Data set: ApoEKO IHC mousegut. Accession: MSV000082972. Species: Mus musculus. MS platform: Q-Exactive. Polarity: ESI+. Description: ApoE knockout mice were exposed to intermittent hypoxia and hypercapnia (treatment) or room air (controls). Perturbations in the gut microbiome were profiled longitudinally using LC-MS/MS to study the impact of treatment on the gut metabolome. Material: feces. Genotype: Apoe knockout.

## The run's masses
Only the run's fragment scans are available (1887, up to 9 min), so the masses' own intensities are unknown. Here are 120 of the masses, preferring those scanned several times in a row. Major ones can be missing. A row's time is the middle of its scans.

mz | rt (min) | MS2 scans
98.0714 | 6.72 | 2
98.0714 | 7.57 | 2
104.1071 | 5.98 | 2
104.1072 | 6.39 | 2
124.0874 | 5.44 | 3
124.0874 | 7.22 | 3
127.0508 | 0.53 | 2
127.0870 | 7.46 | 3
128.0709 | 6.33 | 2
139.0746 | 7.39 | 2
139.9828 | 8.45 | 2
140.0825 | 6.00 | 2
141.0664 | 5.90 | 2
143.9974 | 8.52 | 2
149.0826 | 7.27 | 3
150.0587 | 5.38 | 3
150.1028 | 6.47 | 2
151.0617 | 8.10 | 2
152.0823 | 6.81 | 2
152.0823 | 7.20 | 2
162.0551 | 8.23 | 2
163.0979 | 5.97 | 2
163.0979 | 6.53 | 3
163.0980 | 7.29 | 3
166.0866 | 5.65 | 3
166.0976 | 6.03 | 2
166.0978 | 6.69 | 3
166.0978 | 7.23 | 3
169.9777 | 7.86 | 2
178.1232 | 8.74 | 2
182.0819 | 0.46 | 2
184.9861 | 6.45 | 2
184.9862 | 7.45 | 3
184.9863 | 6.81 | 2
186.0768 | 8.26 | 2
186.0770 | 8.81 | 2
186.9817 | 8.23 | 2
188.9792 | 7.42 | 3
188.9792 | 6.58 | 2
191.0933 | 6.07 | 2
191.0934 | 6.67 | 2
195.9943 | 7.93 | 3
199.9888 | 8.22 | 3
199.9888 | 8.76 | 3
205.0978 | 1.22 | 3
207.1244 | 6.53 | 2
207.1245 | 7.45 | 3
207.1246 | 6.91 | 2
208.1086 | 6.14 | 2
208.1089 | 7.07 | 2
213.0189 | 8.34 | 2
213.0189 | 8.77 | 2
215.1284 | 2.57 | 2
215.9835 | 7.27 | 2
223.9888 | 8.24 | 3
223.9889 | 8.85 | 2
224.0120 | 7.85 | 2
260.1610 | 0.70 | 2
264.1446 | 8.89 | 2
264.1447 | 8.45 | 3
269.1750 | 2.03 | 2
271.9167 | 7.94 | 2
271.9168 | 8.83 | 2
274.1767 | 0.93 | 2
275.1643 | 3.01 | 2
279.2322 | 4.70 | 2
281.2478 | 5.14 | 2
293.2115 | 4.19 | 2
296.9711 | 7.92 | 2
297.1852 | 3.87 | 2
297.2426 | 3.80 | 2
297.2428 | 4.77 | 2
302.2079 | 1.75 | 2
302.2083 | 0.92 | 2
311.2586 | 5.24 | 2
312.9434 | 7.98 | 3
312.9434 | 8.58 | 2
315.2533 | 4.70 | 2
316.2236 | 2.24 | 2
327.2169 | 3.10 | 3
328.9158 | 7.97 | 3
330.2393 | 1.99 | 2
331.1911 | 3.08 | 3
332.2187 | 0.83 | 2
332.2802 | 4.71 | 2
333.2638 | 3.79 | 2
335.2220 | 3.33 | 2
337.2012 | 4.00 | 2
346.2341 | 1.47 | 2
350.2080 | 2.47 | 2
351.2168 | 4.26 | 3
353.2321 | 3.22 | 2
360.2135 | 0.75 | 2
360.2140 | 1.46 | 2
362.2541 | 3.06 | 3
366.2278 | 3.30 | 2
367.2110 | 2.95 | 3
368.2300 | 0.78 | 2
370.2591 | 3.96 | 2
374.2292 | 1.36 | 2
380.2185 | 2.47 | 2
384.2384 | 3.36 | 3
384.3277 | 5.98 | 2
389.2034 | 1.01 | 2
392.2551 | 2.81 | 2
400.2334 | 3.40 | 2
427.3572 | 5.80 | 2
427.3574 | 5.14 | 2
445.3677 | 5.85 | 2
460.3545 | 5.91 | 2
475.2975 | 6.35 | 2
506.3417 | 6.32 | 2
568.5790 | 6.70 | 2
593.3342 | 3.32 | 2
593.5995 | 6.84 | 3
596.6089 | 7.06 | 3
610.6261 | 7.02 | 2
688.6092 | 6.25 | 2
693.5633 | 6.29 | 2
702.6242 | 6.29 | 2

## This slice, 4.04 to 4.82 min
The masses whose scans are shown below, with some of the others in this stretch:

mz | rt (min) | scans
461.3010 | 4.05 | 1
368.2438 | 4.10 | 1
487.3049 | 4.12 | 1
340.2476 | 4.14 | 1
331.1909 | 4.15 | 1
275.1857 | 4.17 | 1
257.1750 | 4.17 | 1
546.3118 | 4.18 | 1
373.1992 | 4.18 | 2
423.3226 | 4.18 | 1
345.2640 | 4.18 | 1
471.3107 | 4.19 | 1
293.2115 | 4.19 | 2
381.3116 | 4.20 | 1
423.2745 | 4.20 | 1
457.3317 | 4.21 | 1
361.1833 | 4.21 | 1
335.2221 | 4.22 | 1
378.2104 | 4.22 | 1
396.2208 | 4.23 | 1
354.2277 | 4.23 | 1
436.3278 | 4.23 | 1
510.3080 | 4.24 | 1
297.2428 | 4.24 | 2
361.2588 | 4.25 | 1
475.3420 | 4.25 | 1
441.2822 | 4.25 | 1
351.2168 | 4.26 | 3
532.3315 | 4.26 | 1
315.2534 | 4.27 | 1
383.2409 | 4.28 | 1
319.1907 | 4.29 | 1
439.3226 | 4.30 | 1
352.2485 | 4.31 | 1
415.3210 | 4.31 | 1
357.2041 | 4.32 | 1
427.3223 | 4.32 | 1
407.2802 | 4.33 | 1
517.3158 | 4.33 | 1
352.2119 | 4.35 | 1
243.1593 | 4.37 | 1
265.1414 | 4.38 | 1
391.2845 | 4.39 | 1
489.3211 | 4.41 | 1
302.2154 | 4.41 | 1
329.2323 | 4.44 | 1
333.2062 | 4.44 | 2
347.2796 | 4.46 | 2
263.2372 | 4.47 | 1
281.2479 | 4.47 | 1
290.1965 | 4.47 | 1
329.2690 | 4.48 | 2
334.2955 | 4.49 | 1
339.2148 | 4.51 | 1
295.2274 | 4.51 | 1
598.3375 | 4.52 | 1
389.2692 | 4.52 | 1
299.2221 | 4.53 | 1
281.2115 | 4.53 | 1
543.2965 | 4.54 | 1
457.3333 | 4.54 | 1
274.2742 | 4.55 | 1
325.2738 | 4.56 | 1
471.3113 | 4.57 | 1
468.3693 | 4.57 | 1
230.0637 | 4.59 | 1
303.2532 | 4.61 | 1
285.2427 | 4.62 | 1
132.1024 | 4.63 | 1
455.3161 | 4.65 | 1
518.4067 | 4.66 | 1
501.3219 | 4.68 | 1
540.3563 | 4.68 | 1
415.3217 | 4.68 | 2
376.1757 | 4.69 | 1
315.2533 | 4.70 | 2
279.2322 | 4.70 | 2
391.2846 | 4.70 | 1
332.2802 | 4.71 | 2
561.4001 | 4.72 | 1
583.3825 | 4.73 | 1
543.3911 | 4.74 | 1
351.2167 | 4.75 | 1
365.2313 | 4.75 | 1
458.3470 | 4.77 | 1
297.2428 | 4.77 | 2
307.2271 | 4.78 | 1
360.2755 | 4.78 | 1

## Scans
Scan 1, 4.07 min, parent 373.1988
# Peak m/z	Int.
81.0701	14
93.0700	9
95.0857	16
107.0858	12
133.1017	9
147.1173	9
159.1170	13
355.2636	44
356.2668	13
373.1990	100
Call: Fragments with one fitting formula: 159.1170 C12H15+, 147.1173 C11H15+, 133.1017 C10H13+, 107.0858 C8H11+, 95.0857 C7H11+, 93.0700 C7H9+, 81.0701 C6H9+.

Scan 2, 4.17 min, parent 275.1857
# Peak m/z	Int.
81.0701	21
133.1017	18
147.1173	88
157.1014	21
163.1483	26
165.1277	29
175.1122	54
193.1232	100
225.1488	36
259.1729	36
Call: Ion C14H27O5+, likely [M+H]+ of C14H26O5; structure open. Estimated probability 0.96. Likely class: Fatty Acyls.
Ranked candidates for C14H26O5 [M+H]+:
  0.17 dimethyl 3-hydroxydodecanedioate, COC(=O)CCCCCCCCC(O)CC(=O)OC
  0.83 none of these
Fragment ions:
  225.1488: C13H21O3+
  193.1232: C12H17O2+
  175.1122: C12H15O+
  165.1277: C11H17O+
  163.1483: C12H19+
  157.1014: C12H13+
  147.1173: C11H15+
  133.1017: C10H13+
  81.0701: C6H9+

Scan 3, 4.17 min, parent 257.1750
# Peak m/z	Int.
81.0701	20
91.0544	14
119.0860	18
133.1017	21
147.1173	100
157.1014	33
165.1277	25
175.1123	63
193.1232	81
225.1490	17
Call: Comes out with scan 2, and together they fit one molecule, C14H26O5, as [M+H]+ there and [M+H-H2O]+ here. So this ion is probably C14H25O4+.
Ranked candidates for C14H24O4 [M+H]+:
  0.17 dimethyl (E)-dodec-2-enedioate, COC(=O)C=CCCCCCCCCC(=O)OC
  0.05 dimethyl (E)-5,6-dimethyldec-5-enedioate, COC(=O)CCCC(C)=C(C)CCCC(=O)OC
  0.03 dimethyl 6-methylideneundecanedioate, C=C(CCCCC(=O)OC)CCCCC(=O)OC
  0.75 none of these
Fragment ions:
  225.1490: C13H21O3+ loss of CH4O
  193.1232: C12H17O2+
  175.1123: C12H15O+
  165.1277: C11H17O+ loss of C3H8O3
  157.1014: C12H13+
  147.1173: C11H15+
  133.1017: C10H13+
  119.0860: C9H11+
  91.0544: C7H7+
  81.0701: C6H9+

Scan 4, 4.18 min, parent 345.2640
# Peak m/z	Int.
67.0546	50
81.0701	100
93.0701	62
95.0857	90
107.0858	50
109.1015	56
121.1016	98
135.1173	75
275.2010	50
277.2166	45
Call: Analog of FA 18:1;O2; mass difference +30.0106, +CH2O. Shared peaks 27, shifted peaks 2. That gives C19H36O5 ([M+H]+). Treat the relationship as a lead only.
Fragment ions:
  135.1173: C10H15+
  121.1016: C9H13+
  109.1015: C8H13+
  107.0858: C8H11+
  95.0857: C7H11+
  93.0701: C7H9+
  81.0701: C6H9+
  67.0546: C5H7+

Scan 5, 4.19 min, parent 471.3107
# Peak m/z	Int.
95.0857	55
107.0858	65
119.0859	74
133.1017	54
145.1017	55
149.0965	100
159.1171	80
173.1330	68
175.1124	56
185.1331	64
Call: Ion C29H43O5+, likely [M+H]+ of C29H42O5; structure open. Estimated probability 0.80.
Ranked candidates for C29H42O5 [M+H]+:
  0.11 C=C1C(O)C(O)CC2(C)C1CCC1(C)C2C2OC2C23OC(=O)C4(CCC(C)(C)CC42)CCC13C
  0.89 none of these
Fragment ions:
  185.1331: C14H17+
  175.1124: C12H15O+
  173.1330: C13H17+
  159.1171: C12H15+
  149.0965: C10H13O+
  145.1017: C11H13+
  133.1017: C10H13+
  119.0859: C9H11+
  107.0858: C8H11+
  95.0857: C7H11+

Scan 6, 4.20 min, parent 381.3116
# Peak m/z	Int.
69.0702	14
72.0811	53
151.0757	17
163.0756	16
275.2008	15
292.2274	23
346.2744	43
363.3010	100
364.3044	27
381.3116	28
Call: Ion formula C22H41N2O3+; adduct and structure open. Estimated probability 0.99.
Fragment ions:
  381.3116: C22H41N2O3+ (precursor)
  363.3010: C22H39N2O2+ loss of H2O
  346.2744: C22H36NO2+ loss of H2O + NH3
  292.2274: C18H30NO2+ loss of C4H11NO
  163.0756: C10H11O2+
  151.0757: C9H11O2+
  72.0811: C4H10N+
  69.0702: C5H9+

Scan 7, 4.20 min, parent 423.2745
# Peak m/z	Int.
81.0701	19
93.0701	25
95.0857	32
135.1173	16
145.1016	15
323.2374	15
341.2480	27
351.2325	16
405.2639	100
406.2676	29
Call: Ion C24H39O6+, likely [M+H]+ of C24H38O6; structure open. Estimated probability 0.94.
Fragment ions:
  405.2639: C24H37O5+ loss of H2O
  351.2325: C24H31O2+
  341.2480: C23H33O2+
  323.2374: C23H31O+
  145.1016: C11H13+
  135.1173: C10H15+
  95.0857: C7H11+
  93.0701: C7H9+
  81.0701: C6H9+

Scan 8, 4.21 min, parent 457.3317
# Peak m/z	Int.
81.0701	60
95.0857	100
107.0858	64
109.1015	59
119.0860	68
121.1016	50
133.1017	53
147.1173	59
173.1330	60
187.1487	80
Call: Level 3: related to the [M+H-H2O]+ ion of Asiatic Acid, CC1CCC2(C(=O)O)CCC3(C)C(=CCC4C5(C)CC(O)C(O)C(C)(CO)C5CCC43C)C2C1C, with -CH2 (-14.0157 Da). 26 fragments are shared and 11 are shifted. That gives C29H45O4+. Treat the relationship as a lead only.
Fragment ions:
  187.1487: C14H19+
  173.1330: C13H17+
  147.1173: C11H15+
  133.1017: C10H13+
  121.1016: C9H13+
  119.0860: C9H11+
  109.1015: C8H13+
  107.0858: C8H11+
  95.0857: C7H11+
  81.0701: C6H9+

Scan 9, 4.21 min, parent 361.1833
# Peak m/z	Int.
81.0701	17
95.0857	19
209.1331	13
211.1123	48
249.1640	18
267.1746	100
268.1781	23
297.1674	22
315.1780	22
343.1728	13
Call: Tentative composition C21H29O3S+. This ion alone may not settle the call. Estimated probability 0.66.
Fragment ions:
  343.1728: C21H27O2S+ loss of H2O
  315.1780: C20H27OS+ loss of CH2O2
  297.1674: C20H25S+ loss of CH2O2 + H2O
  267.1746: C19H23O+ loss of C2H6O2S
  249.1640: C19H21+
  211.1123: C15H15O+
  209.1331: C16H17+
  95.0857: C7H11+
  81.0701: C6H9+

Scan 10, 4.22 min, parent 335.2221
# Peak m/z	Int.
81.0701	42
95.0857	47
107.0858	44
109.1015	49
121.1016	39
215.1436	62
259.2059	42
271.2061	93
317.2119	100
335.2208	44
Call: Ion C20H31O4+, likely [M+H]+ of C20H30O4; structure open. Estimated probability 0.82.
Ranked candidates for C20H30O4 [M+H]+:
  0.09 Agathic acid, C=C1CCC2C(C)(C(=O)O)CCCC2(C)C1CCC(C)=CC(=O)O
  0.09 CC1(C(=O)O)CCCC2(C)C3CCC4CC3(CCC12)CC4C(=O)O
  0.06 CC1(C(=O)O)CCCC2(C)C3=CCC4CC3(CCC12)CC4(O)CO
  0.03 CC(C)C1=CC23CCC4C(C)(C(=O)O)CCCC4(C)C2CC1OO3
  0.73 none of these
Fragment ions:
  335.2208: C20H31O4+ (precursor)
  317.2119: C20H29O3+ loss of H2O
  271.2061: C19H27O+ loss of CH2O2 + H2O
  259.2059: C18H27O+ loss of C2H4O3
  215.1436: C15H19O+
  121.1016: C9H13+
  109.1015: C8H13+
  107.0858: C8H11+
  95.0857: C7H11+
  81.0701: C6H9+

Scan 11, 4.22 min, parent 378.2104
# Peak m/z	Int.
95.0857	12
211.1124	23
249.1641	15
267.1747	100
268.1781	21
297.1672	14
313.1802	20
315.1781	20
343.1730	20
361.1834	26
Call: Tentative composition C21H32NO3S+. Estimated probability 0.70.
Fragment ions:
  361.1834: C21H29O3S+ loss of NH3
  343.1730: C21H27O2S+ loss of H2O + NH3
  315.1781: C20H27OS+ loss of CH5NO2
  313.1802: C20H25O3+
  297.1672: C20H25S+
  267.1747: C19H23O+
  249.1641: C19H21+
  211.1124: C15H15O+
  95.0857: C7H11+

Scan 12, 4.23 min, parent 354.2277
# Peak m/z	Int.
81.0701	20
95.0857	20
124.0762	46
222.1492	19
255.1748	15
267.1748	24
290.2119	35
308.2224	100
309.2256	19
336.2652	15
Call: Ion formula C19H32NO5+; adduct and structure open. Estimated probability 0.99.
Fragment ions:
  308.2224: C18H30NO3+ loss of CH2O2
  290.2119: C18H28NO2+ loss of CH2O2 + H2O
  255.1748: C18H23O+
  222.1492: C13H20NO2+
  124.0762: C7H10NO+
  95.0857: C7H11+
  81.0701: C6H9+

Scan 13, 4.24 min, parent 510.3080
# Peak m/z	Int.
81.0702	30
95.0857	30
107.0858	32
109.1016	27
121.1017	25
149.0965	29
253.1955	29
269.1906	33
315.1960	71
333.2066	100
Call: Candidate ion formulas, none certain: C27H44NO8+ 0.79. Under C27H44NO8+: fragments: 333.2066 C20H29O4+, 315.1960 C20H27O3+, 269.1906 C19H25O+, 253.1955 C19H25+, 149.0965 C10H13O+, 121.1017 C9H13+, 109.1016 C8H13+, 107.0858 C8H11+, 95.0857 C7H11+, 81.0702 C6H9+.

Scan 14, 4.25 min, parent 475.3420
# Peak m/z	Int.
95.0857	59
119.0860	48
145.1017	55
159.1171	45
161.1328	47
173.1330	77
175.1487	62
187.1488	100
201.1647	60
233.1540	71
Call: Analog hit: ilexgeninA | CC1CCC2(C(=O)O)CCC3(C)C(=CCC4C5(C)CCC(O)C(C)(C(=O)O)C5CCC43C)C2C1(C)O | [M+H]+ | delta -27.9949 | -CO. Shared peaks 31, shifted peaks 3. So [M+H]+ of C29H46O5. The link is tentative.
Fragment ions:
  201.1647: C15H21+
  187.1488: C14H19+
  175.1487: C13H19+
  173.1330: C13H17+
  161.1328: C12H17+
  159.1171: C12H15+
  145.1017: C11H13+
  119.0860: C9H11+
  95.0857: C7H11+

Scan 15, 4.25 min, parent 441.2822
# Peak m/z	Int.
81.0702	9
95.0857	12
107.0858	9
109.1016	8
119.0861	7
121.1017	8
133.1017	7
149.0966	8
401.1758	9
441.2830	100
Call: Fragments with one fitting formula: 149.0966 C10H13O+, 133.1017 C10H13+, 121.1017 C9H13+, 119.0861 C9H11+, 109.1016 C8H13+, 107.0858 C8H11+, 95.0857 C7H11+, 81.0702 C6H9+.

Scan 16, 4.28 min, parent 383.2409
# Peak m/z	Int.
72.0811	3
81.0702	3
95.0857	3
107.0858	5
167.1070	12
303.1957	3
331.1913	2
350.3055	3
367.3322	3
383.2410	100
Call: Ion formula C19H36NaO6+; adduct and structure open. This ion alone may not settle the call. Estimated probability 0.92.
Fragment ions:
  383.2410: C19H36NaO6+ (precursor)
  167.1070: C10H15O2+
  107.0858: C8H11+
  95.0857: C7H11+
  81.0702: C6H9+

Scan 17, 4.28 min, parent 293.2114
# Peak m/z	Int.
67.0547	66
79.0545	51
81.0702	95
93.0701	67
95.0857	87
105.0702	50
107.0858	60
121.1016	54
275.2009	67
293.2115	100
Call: Ion formula C18H29O3+; adduct and structure open. Estimated probability 1.00. Likely class: Fatty Acyls.
Fragment ions:
  293.2115: C18H29O3+ (precursor)
  275.2009: C18H27O2+ loss of H2O
  121.1016: C9H13+
  107.0858: C8H11+
  105.0702: C8H9+
  95.0857: C7H11+
  93.0701: C7H9+
  81.0702: C6H9+
  79.0545: C6H7+
  67.0547: C5H7+

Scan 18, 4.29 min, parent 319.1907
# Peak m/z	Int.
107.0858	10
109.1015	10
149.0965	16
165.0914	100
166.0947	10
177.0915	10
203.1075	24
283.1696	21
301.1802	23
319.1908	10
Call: Ion formula C19H27O4+; adduct and structure open. Estimated probability 1.00.
Fragment ions:
  319.1908: C19H27O4+ (precursor)
  301.1802: C19H25O3+ loss of H2O
  283.1696: C19H23O2+ loss of 2 H2O
  203.1075: C13H15O2+
  177.0915: C11H13O2+
  165.0914: C10H13O2+
  149.0965: C10H13O+
  109.1015: C8H13+
  107.0858: C8H11+

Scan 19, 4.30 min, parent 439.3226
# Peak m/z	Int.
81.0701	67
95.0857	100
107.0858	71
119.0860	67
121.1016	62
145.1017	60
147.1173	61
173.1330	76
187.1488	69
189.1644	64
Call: Comes out with scan 14, and the two masses fit one molecule, C29H46O5, as [M+H]+ there and [M+H-2H2O]+ here. That would make the ion C29H43O3+.
Fragment ions:
  189.1644: C14H21+
  187.1488: C14H19+
  173.1330: C13H17+
  147.1173: C11H15+
  145.1017: C11H13+
  121.1016: C9H13+
  119.0860: C9H11+
  107.0858: C8H11+
  95.0857: C7H11+
  81.0701: C6H9+

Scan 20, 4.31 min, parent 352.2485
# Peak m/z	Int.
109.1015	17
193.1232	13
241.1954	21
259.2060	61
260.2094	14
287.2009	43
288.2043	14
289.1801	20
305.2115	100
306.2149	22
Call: Ion C20H34NO4+, likely [M+NH4]+ of C20H30O4; structure open. Estimated probability 0.89.
Fragment ions:
  305.2115: C19H29O3+ loss of CH5NO
  289.1801: C18H25O3+
  287.2009: C19H27O2+
  259.2060: C18H27O+ loss of C2H7NO3
  241.1954: C18H25+
  193.1232: C12H17O2+
  109.1015: C8H13+

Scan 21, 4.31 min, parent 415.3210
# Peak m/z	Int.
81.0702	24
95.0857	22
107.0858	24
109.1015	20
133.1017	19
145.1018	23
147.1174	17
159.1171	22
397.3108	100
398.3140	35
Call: Ion C27H43O3+, likely [M+H-2H2O]+ of C27H46O5; structure open. Estimated probability 0.71. Likely class: Steroids and steroid derivatives.
Ranked candidates for C27H46O5 [M+H-2H2O]+:
  0.14 trihydroxycholestanoic acid, CC(CCCC(C)C1CCC2C3C(O)CC4CC(O)CCC4(C)C3CC(O)C12C)C(=O)O
  0.86 none of these
Fragment ions:
  397.3108: C27H41O2+ loss of H2O
  159.1171: C12H15+
  147.1174: C11H15+
  145.1018: C11H13+
  133.1017: C10H13+
  109.1015: C8H13+
  107.0858: C8H11+
  95.0857: C7H11+
  81.0702: C6H9+

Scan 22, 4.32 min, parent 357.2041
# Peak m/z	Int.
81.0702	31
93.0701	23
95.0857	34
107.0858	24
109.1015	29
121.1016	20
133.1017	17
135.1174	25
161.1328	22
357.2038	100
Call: Appears at about the same time as scan 20, and together they fit one molecule, C20H30O4, as [M+NH4]+ there and [M+Na]+ here. Without that clue: Fragments with one fitting formula: 161.1328 C12H17+, 135.1174 C10H15+, 133.1017 C10H13+, 121.1016 C9H13+, 109.1015 C8H13+, 107.0858 C8H11+, 95.0857 C7H11+, 93.0701 C7H9+, 81.0702 C6H9+.

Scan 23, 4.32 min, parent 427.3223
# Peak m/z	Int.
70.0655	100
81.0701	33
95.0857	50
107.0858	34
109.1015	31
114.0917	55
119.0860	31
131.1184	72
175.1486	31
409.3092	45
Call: Fragments with one fitting formula: 131.1184 C6H15N2O+, 119.0860 C9H11+, 114.0917 C6H12NO+, 109.1015 C8H13+, 107.0858 C8H11+, 95.0857 C7H11+, 81.0701 C6H9+, 70.0655 C4H8N+. Often a marker: 70.0655 (proline immonium); isomers are possible.

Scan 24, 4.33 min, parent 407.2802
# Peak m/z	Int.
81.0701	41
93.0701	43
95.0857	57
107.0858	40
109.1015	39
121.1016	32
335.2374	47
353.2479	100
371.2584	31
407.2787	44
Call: Ion C24H39O5+, likely [M+H]+ of C24H38O5; structure open. Estimated probability 0.93.
Ranked candidates for C24H38O5 [M+H]+:
  0.14 CC(CCC(=O)O)C1CCC2C3C(=O)C(O)C4CC(O)CCC4(C)C3CCC12C
  0.06 3alpha,12beta-Dihydroxy-11-oxo-5beta-cholan-24-oic Acid, CC(CCC(=O)O)C1CCC2C3CCC4CC(O)CCC4(C)C3C(=O)C(O)C12C
  0.04 7-Ketodeoxycholic acid, CC(CCC(=O)O)C1CCC2C3C(=O)CC4CC(O)CCC4(C)C3CC(O)C12C
  0.04 CC(CCC(=O)O)C1CCC2C3CCC4CC(O)CCC4(C)C3CC(=O)OC12C
  0.72 none of these
Fragment ions:
  407.2787: C24H39O5+ (precursor)
  371.2584: C24H35O3+ loss of 2 H2O
  353.2479: C24H33O2+ loss of 3 H2O
  335.2374: C24H31O+
  121.1016: C9H13+
  109.1015: C8H13+
  107.0858: C8H11+
  95.0857: C7H11+
  93.0701: C7H9+
  81.0701: C6H9+

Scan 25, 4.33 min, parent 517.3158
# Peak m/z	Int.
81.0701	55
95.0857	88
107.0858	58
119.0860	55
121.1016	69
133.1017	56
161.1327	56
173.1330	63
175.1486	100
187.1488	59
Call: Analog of ilexgeninA (CC1CCC2(C(=O)O)CCC3(C)C(=CCC4C5(C)CCC(O)C(C)(C(=O)O)C5CCC43C)C2C1(C)O); mass difference +13.9793, +O -H2. 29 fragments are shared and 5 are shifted. Formula C30H44O7, [M+H]+. Suggests CH2 oxidized to a carbonyl. The link is tentative.
Fragment ions:
  187.1488: C14H19+
  175.1486: C13H19+
  173.1330: C13H17+
  161.1327: C12H17+
  133.1017: C10H13+
  121.1016: C9H13+
  119.0860: C9H11+
  107.0858: C8H11+
  95.0857: C7H11+
  81.0701: C6H9+

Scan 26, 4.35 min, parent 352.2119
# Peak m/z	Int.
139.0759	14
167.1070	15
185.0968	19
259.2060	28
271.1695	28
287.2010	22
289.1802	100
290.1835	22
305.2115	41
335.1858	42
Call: Ion C19H30NO5+, likely [M+NH4]+ of C19H26O5; structure open. Estimated probability 0.99.
Fragment ions:
  335.1858: C19H27O5+ loss of NH3
  289.1802: C18H25O3+ loss of CH5NO2
  271.1695: C18H23O2+
  259.2060: C18H27O+ loss of CH3NO4
  185.0968: C13H13O+
  167.1070: C10H15O2+
  139.0759: C8H11O2+

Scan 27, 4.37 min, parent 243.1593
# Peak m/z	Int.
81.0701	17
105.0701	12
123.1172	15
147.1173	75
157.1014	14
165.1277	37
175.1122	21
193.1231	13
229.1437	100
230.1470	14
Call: A weak lead: FA 12:2;O2 methyl ester, C13H22O4, [M+H]+. Estimated probability 0.55.
Fragment ions:
  229.1437: C12H21O4+ loss of CH2
  193.1231: C12H17O2+
  175.1122: C12H15O+
  165.1277: C11H17O+ loss of C2H6O3
  157.1014: C12H13+
  147.1173: C11H15+
  123.1172: C9H15+
  105.0701: C8H9+
  81.0701: C6H9+

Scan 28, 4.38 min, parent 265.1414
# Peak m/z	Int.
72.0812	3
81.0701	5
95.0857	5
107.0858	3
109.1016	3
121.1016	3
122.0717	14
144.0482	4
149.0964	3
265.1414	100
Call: Appears at about the same time as scan 27, and together they fit one molecule, C13H22O4, as [M+H]+ there and [M+Na]+ here. From this scan alone: Fragments with one fitting formula: 122.0717 C6H8N3+, 121.1016 C9H13+, 109.1016 C8H13+, 107.0858 C8H11+, 95.0857 C7H11+, 81.0701 C6H9+, 72.0812 C4H10N+. Candidate ion formulas, none certain: C11H17N6O2+ 0.20.

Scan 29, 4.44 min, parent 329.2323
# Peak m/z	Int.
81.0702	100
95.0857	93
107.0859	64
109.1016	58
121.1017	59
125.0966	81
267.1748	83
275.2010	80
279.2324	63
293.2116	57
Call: A weak lead: FA 18:2;O3, C18H32O5, [M+H]+. Estimated probability 0.63.
Fragment ions:
  293.2116: C18H29O3+ loss of 2 H2O
  275.2010: C18H27O2+ loss of 3 H2O
  125.0966: C8H13O+
  121.1017: C9H13+
  109.1016: C8H13+
  107.0859: C8H11+
  95.0857: C7H11+
  81.0702: C6H9+

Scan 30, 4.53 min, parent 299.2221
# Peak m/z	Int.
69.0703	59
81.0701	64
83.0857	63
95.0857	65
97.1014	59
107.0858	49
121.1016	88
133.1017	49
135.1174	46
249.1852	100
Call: A weak lead: FA 16:2;O2 methyl ester, C17H30O4, [M+H]+. Estimated probability 0.52.
Fragment ions:
  249.1852: C16H25O2+
  135.1174: C10H15+
  133.1017: C10H13+
  121.1016: C9H13+
  107.0858: C8H11+
  97.1014: C7H13+
  95.0857: C7H11+
  83.0857: C6H11+
  81.0701: C6H9+
  69.0703: C5H9+

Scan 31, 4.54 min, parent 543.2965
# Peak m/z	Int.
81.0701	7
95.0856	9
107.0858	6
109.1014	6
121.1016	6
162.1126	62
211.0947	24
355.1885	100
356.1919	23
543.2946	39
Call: Fragments with one fitting formula: 121.1016 C9H13+, 109.1014 C8H13+, 107.0858 C8H11+, 95.0856 C7H11+, 81.0701 C6H9+.

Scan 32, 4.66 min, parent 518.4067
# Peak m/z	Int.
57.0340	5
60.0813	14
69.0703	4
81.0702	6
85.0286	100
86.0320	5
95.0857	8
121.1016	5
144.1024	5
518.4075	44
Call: Candidate ion formulas, none certain: C28H56NO7+ 0.70. Under C28H56NO7+: peaks explained: 121.1016 C9H13+, 95.0857 C7H11+, 85.0286 C4H5O2+, 81.0702 C6H9+, 69.0703 C5H9+, 57.0340 C3H5O+.

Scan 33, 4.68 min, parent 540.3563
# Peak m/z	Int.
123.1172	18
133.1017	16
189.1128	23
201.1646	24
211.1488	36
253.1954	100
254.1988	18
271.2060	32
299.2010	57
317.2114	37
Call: Fragments with one fitting formula: 133.1017 C10H13+, 123.1172 C9H15+.

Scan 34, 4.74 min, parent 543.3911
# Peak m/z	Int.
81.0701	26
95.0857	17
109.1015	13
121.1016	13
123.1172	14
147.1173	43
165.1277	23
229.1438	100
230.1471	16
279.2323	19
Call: Ion C30H55O8+, likely [M+H]+ of C30H54O8; structure open. Estimated probability 0.77.
Fragment ions:
  279.2323: C18H31O2+
  229.1438: C12H21O4+
  165.1277: C11H17O+
  147.1173: C11H15+
  123.1172: C9H15+
  121.1016: C9H13+
  109.1015: C8H13+
  95.0857: C7H11+
  81.0701: C6H9+

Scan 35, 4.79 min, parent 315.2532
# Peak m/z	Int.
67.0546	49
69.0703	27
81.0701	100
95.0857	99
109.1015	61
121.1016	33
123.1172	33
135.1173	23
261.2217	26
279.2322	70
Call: Ion formula C18H35O4+; adduct and structure open. Estimated probability 1.00. Likely class: Fatty Acyls.
Fragment ions:
  279.2322: C18H31O2+ loss of 2 H2O
  261.2217: C18H29O+ loss of 3 H2O
  135.1173: C10H15+
  123.1172: C9H15+
  121.1016: C9H13+
  109.1015: C8H13+
  95.0857: C7H11+
  81.0701: C6H9+
  69.0703: C5H9+
  67.0546: C5H7+

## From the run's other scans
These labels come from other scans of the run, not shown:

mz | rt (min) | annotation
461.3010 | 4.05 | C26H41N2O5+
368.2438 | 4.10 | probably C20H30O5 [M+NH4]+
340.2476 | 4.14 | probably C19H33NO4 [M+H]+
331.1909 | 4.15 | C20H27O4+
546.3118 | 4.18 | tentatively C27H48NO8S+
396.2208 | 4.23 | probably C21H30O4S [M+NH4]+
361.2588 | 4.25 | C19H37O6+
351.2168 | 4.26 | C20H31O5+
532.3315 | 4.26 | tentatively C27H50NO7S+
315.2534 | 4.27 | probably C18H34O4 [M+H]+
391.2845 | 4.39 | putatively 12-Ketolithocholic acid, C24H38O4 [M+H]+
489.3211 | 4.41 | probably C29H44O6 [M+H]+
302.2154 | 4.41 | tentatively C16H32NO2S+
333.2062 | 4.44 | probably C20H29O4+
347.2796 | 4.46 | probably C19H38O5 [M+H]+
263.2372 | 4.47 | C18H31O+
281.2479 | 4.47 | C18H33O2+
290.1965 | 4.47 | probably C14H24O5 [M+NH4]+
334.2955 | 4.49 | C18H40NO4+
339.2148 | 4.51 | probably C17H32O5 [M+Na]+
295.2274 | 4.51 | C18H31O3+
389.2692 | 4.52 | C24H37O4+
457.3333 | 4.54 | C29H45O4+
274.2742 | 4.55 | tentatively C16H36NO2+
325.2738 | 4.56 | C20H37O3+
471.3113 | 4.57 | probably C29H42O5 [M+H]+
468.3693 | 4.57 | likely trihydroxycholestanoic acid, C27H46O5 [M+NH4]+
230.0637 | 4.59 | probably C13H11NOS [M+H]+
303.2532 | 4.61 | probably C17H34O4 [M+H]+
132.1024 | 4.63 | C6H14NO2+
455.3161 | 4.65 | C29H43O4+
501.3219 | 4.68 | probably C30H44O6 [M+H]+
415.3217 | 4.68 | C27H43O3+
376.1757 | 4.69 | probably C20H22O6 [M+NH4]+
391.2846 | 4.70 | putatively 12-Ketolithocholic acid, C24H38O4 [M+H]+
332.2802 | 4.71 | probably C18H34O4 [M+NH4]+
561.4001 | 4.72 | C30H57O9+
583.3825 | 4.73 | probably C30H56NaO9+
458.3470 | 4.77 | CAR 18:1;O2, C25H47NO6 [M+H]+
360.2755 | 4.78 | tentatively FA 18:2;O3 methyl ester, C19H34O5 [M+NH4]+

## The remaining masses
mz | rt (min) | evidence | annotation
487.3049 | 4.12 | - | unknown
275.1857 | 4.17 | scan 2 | probably C14H26O5 [M+H]+
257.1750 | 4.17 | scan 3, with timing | probably [M+H-H2O]+ of the molecule that gives 275.1857 (C14H26O5)
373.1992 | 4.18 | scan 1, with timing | probably [M+Na]+ of the molecule that gives 368.2438 (C20H30O5)
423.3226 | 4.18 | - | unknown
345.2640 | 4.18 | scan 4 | probably C19H36O5 [M+H]+
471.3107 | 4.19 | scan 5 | probably C29H42O5 [M+H]+
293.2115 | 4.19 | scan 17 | C18H29O3+
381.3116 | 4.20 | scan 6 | C22H41N2O3+
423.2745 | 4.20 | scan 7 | probably C24H38O6 [M+H]+
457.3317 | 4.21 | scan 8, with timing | probably [M+H-H2O]+ of the molecule that gives 475.3420 (C29H46O5)
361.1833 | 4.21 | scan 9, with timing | probably [M+H-H2O]+ of the molecule that gives 396.2208 (C21H30O4S)
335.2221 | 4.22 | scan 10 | probably C20H30O4 [M+H]+
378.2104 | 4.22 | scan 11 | tentatively C21H32NO3S+
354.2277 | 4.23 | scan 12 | C19H32NO5+
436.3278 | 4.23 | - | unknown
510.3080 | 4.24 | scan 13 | unknown
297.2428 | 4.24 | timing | probably [M+H-H2O]+ of the molecule that gives 315.2534 (C18H34O4)
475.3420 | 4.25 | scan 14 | probably C29H46O5 [M+H]+
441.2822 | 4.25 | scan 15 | unknown
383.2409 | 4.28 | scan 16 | probably C19H36NaO6+
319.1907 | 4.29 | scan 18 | C19H27O4+
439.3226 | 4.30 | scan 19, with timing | probably [M+H-2H2O]+ of the molecule that gives 475.3420 (C29H46O5)
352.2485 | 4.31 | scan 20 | probably C20H30O4 [M+NH4]+
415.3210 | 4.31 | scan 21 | probably C27H46O5 [M+H-2H2O]+
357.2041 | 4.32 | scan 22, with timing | probably [M+Na]+ of the molecule that gives 352.2485 (C20H30O4)
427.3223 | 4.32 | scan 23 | unknown
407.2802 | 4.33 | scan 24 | probably C24H38O5 [M+H]+
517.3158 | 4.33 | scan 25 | probably C30H44O7 [M+H]+
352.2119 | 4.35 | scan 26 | probably C19H26O5 [M+NH4]+
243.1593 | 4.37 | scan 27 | tentatively FA 12:2;O2 methyl ester, C13H22O4 [M+H]+
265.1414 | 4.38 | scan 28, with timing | probably [M+Na]+ of the molecule that gives 243.1593 (tentatively FA 12:2;O2 methyl ester)
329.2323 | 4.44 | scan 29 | tentatively FA 18:2;O3, C18H32O5 [M+H]+
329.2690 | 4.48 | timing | probably [M+H-H2O]+ of the molecule that gives 347.2796 (C19H38O5)
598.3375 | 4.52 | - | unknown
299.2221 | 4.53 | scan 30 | tentatively FA 16:2;O2 methyl ester, C17H30O4 [M+H]+
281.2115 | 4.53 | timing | probably [M+H-H2O]+ of the molecule that gives 299.2221 (tentatively FA 16:2;O2 methyl ester)
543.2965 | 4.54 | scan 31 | unknown
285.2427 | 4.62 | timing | probably [M+H-H2O]+ of the molecule that gives 303.2532 (C17H34O4)
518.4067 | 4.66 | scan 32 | unknown
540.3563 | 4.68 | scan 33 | unknown
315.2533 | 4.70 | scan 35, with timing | probably [M+H]+ of the molecule that gives 332.2802 (C18H34O4)
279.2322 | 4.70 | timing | probably [M+H-2H2O]+ of the molecule that gives 332.2802 (C18H34O4)
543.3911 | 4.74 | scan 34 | probably C30H54O8 [M+H]+
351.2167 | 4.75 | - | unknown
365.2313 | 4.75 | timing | probably [M+Na]+ of the molecule that gives 360.2755 (tentatively FA 18:2;O3 methyl ester)
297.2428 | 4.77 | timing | probably [M+H-H2O]+ of the molecule that gives 332.2802 (C18H34O4)
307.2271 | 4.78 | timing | probably [M+H-2H2O]+ of the molecule that gives 360.2755 (tentatively FA 18:2;O3 methyl ester)

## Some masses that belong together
- At 4.10 min, 2 masses probably come from one molecule, C20H30O5: 368.2438 [M+NH4]+ and 373.1992 [M+Na]+.
- At 4.17 min, 2 masses probably come from one molecule, C14H26O5: 275.1857 [M+H]+ and 257.1750 [M+H-H2O]+.
- At 4.23 min, 2 masses probably come from one molecule, C21H30O4S: 396.2208 [M+NH4]+ and 361.1833 [M+H-H2O]+.
- At 4.25 min, 3 masses probably come from one molecule, C29H46O5: 475.3420 [M+H]+, 457.3317 [M+H-H2O]+ and 439.3226 [M+H-2H2O]+.
- At 4.27 min, 2 masses probably come from one molecule, C18H34O4: 315.2534 [M+H]+ and 297.2428 [M+H-H2O]+.
- At 4.31 min, 2 masses probably come from one molecule, C20H30O4: 352.2485 [M+NH4]+ and 357.2041 [M+Na]+.
- At 4.37 min, 2 masses probably come from one molecule, tentatively FA 12:2;O2 methyl ester (C13H22O4): 243.1593 [M+H]+ and 265.1414 [M+Na]+.
- At 4.46 min, 2 masses probably come from one molecule, C19H38O5: 347.2796 [M+H]+ and 329.2690 [M+H-H2O]+.
- At 4.53 min, 2 masses probably come from one molecule, tentatively FA 16:2;O2 methyl ester (C17H30O4): 299.2221 [M+H]+ and 281.2115 [M+H-H2O]+.
- At 4.61 min, 2 masses probably come from one molecule, C17H34O4: 303.2532 [M+H]+ and 285.2427 [M+H-H2O]+.
- At 4.71 min, 4 masses probably come from one molecule, C18H34O4: 332.2802 [M+NH4]+, 315.2533 [M+H]+, 297.2428 [M+H-H2O]+ and 279.2322 [M+H-2H2O]+.
- At 4.78 min, 3 masses probably come from one molecule, tentatively FA 18:2;O3 methyl ester (C19H34O5): 360.2755 [M+NH4]+, 365.2313 [M+Na]+ and 307.2271 [M+H-2H2O]+.